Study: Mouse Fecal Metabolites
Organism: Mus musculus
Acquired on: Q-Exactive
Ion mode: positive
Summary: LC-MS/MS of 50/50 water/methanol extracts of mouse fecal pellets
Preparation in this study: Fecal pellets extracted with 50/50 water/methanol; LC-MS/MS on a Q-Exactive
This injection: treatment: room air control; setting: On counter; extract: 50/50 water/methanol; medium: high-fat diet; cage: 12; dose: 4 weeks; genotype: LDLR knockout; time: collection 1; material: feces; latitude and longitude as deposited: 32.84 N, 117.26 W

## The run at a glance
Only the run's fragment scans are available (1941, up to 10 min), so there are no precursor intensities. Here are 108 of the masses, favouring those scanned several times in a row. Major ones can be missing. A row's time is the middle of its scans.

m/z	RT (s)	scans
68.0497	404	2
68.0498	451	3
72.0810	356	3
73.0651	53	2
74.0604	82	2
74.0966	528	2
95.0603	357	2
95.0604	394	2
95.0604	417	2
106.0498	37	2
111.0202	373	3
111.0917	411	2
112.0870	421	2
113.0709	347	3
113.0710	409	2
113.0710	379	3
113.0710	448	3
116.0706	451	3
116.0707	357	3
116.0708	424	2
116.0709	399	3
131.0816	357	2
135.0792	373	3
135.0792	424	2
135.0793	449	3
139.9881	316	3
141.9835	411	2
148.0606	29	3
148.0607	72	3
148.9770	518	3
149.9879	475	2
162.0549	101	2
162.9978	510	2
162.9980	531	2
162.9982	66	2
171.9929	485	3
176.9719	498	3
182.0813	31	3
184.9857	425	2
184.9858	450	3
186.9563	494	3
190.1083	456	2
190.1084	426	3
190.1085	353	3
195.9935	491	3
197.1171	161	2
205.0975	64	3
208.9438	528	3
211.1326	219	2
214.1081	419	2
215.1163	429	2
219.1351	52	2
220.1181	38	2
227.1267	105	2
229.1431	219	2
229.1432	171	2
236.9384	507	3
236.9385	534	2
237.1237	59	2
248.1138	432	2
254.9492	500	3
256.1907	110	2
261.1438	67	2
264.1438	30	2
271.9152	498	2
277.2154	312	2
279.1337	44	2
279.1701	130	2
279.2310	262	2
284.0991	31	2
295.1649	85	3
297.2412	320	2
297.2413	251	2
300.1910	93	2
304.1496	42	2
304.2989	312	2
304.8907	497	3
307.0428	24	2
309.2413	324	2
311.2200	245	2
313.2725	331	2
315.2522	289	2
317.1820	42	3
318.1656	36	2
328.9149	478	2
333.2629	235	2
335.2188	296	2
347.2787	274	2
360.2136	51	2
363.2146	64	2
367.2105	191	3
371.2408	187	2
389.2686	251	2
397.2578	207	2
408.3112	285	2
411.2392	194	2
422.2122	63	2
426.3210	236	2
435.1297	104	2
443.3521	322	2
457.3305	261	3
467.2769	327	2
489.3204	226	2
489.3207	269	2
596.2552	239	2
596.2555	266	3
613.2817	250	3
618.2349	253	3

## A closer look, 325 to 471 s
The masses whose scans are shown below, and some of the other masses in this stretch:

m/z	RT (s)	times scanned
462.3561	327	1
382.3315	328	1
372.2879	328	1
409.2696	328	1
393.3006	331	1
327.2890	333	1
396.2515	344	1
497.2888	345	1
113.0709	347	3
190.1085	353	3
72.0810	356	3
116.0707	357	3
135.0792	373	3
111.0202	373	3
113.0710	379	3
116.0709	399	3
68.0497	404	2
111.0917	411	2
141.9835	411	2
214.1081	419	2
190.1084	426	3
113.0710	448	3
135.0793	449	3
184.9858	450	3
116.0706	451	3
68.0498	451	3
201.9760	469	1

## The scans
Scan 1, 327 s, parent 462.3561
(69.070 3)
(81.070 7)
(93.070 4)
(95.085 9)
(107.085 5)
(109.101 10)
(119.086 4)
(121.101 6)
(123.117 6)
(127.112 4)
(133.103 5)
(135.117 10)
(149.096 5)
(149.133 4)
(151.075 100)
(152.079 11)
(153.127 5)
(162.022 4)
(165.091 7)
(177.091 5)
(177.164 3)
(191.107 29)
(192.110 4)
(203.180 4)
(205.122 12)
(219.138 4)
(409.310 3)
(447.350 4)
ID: Ion C28H48NO4+, likely [M+NH4]+ of C28H44O4; structure open. Likely class: Prenol lipids.
Peak assignments:
81.070 C6H9+
95.085 C7H11+
107.085 C8H11+
109.101 C8H13+
119.086 C9H11+
121.101 C9H13+
123.117 C9H15+
135.117 C10H15+
149.096 C10H13O+
149.133 C11H17+
151.075 C9H11O2+
153.127 C10H17O+
165.091 C10H13O2+
177.091 C11H13O2+
191.107 C12H15O2+
203.180 C15H23+
205.122 C13H17O2+

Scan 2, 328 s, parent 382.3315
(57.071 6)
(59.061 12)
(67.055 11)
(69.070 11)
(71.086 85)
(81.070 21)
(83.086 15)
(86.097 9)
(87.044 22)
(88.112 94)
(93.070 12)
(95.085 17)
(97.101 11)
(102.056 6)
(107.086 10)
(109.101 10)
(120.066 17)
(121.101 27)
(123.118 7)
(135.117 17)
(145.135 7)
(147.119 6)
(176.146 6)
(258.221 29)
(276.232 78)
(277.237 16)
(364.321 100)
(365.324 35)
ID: Ion C23H44NO3+, likely [M+H]+ of C23H43NO3; structure open.
Peak assignments:
57.071 C4H9+
67.055 C5H7+
69.070 C5H9+
71.086 C5H11+
81.070 C6H9+
83.086 C6H11+
86.097 C5H12N+
87.044 C4H7O2+
88.112 C5H14N+
93.070 C7H9+
95.085 C7H11+
97.101 C7H13+
102.056 C4H8NO2+
107.086 C8H11+
109.101 C8H13+
120.066 C4H10NO3+
121.101 C9H13+
123.118 C9H15+
135.117 C10H15+
364.321 C23H42NO2+ (H2O lost)

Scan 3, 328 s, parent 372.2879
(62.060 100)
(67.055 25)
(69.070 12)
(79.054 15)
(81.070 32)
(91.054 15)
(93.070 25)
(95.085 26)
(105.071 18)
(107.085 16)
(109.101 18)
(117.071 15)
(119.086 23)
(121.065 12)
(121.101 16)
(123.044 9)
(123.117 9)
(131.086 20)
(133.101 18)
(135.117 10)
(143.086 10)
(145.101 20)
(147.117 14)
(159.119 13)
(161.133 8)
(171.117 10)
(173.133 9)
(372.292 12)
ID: Fragments are those of a N-acylethanolamine. Mass fits NAE 22:6, C24H37NO2, as [M+H]+.
Peak assignments:
62.060 C2H8NO+
67.055 C5H7+
69.070 C5H9+
79.054 C6H7+
81.070 C6H9+
91.054 C7H7+
93.070 C7H9+
95.085 C7H11+
105.071 C8H9+
107.085 C8H11+
109.101 C8H13+
117.071 C9H9+
119.086 C9H11+
121.065 C8H9O+
121.101 C9H13+
123.044 C7H7O2+
123.117 C9H15+
131.086 C10H11+
133.101 C10H13+
135.117 C10H15+
143.086 C11H11+
145.101 C11H13+
147.117 C11H15+
161.133 C12H17+
171.117 C13H15+
173.133 C13H17+
372.292 C24H38NO2+ (precursor)

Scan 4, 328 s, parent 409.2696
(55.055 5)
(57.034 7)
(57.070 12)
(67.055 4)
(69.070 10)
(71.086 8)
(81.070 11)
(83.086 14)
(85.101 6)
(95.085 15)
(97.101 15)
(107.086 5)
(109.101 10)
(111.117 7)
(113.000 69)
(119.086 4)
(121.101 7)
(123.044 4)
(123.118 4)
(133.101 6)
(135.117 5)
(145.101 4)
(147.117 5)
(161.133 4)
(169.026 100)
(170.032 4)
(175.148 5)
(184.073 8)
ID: Ion formula C25H38NaO3+; adduct and structure open. This ion alone may not settle the call.
Peak assignments:
55.055 C4H7+
57.034 C3H5O+
57.070 C4H9+
69.070 C5H9+
71.086 C5H11+
81.070 C6H9+
83.086 C6H11+
85.101 C6H13+
95.085 C7H11+
97.101 C7H13+
107.086 C8H11+
109.101 C8H13+
111.117 C8H15+
119.086 C9H11+
121.101 C9H13+
123.044 C7H7O2+
133.101 C10H13+
135.117 C10H15+
145.101 C11H13+
147.117 C11H15+
161.133 C12H17+
169.026 C9H6NaO2+
175.148 C13H19+

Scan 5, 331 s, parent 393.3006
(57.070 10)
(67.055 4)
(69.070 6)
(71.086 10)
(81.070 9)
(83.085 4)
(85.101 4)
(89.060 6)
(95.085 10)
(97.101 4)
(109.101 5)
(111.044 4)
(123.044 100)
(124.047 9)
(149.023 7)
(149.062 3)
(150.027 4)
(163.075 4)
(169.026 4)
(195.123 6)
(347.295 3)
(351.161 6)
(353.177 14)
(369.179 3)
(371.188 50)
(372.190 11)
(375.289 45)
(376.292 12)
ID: Ion C24H41O4+, likely [M+H]+ of C24H40O4; structure open.
Peak assignments:
57.070 C4H9+
69.070 C5H9+
71.086 C5H11+
81.070 C6H9+
83.085 C6H11+
85.101 C6H13+
95.085 C7H11+
109.101 C8H13+
123.044 C7H7O2+
149.023 C8H5O3+
375.289 C24H39O3+ (H2O lost)

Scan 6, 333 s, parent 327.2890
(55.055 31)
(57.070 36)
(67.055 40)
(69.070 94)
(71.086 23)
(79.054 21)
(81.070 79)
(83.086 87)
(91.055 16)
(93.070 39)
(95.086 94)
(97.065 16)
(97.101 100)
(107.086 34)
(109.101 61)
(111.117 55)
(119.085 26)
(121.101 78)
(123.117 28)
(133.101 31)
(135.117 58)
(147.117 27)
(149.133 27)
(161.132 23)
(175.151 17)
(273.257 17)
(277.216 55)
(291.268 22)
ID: Ion C20H39O3+, likely [M+H]+ of C20H38O3; structure open.
Peak assignments:
55.055 C4H7+
57.070 C4H9+
67.055 C5H7+
69.070 C5H9+
71.086 C5H11+
79.054 C6H7+
81.070 C6H9+
83.086 C6H11+
91.055 C7H7+
93.070 C7H9+
95.086 C7H11+
97.065 C6H9O+
97.101 C7H13+
107.086 C8H11+
109.101 C8H13+
111.117 C8H15+
119.085 C9H11+
121.101 C9H13+
123.117 C9H15+
133.101 C10H13+
135.117 C10H15+
147.117 C11H15+
149.133 C11H17+
161.132 C12H17+
273.257 C20H33+ (3 H2O lost)
291.268 C20H35O+ (2 H2O lost)

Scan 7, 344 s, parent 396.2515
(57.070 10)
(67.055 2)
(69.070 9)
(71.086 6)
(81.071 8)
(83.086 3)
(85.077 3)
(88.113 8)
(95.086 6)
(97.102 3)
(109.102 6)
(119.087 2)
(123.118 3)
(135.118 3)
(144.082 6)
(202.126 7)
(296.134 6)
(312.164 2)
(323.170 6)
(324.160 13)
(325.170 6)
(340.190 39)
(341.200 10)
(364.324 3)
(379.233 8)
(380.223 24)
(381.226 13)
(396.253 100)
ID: Best ion formula, uncertain: C25H34NO3+.
Peak assignments:
57.070 C4H9+
67.055 C5H7+
69.070 C5H9+
71.086 C5H11+
81.071 C6H9+
83.086 C6H11+
88.113 C5H14N+
95.086 C7H11+
97.102 C7H13+
109.102 C8H13+
123.118 C9H15+
135.118 C10H15+
324.160 C20H22NO3+ (C5H12 lost)
340.190 C21H26NO3+ (C4H8 lost)
380.223 C24H30NO3+ (CH4 lost)
396.253 C25H34NO3+ (precursor)

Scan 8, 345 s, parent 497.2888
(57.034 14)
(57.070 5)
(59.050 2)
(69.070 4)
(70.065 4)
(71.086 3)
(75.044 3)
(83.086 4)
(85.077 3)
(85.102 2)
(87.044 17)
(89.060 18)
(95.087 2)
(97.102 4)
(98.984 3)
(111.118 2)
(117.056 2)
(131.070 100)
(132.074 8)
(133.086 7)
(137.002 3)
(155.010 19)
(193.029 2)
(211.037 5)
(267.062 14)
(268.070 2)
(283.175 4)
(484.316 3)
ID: Best ion formula, uncertain: C23H46O9P+.
Peak assignments:
57.034 C3H5O+
57.070 C4H9+
87.044 C4H7O2+
89.060 C4H9O2+
131.070 C6H11O3+
133.086 C6H13O3+
155.010 C3H8O5P+
211.037 C6H12O6P+
267.062 C9H16O7P+

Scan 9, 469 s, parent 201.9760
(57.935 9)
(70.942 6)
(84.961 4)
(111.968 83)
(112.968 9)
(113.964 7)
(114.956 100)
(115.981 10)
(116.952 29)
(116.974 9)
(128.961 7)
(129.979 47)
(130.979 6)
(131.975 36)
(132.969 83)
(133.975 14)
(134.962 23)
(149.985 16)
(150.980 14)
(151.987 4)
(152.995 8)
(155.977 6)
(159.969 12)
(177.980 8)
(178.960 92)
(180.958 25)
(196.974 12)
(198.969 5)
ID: Reads as inorganic or metal-containing ion.

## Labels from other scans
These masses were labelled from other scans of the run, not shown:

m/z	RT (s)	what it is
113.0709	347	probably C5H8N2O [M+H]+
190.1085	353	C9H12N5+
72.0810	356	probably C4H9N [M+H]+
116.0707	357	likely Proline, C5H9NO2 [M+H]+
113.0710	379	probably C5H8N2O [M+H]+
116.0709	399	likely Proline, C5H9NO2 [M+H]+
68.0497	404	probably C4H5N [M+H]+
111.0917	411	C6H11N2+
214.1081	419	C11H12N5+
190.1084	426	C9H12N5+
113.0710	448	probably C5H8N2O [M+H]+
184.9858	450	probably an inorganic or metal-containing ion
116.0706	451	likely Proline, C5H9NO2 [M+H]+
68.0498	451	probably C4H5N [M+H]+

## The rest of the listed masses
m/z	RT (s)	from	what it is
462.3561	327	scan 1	probably C28H44O4 [M+NH4]+
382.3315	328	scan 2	probably C23H43NO3 [M+H]+
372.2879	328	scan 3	NAE 22:6, C24H37NO2 [M+H]+
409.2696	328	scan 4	probably C25H38NaO3+
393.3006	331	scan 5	probably C24H40O4 [M+H]+
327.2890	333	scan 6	probably C20H38O3 [M+H]+
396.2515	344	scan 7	tentatively C25H34NO3+
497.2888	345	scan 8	tentatively C23H46O9P+
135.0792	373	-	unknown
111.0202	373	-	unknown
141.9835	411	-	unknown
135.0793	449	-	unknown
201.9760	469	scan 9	probably an inorganic or metal-containing ion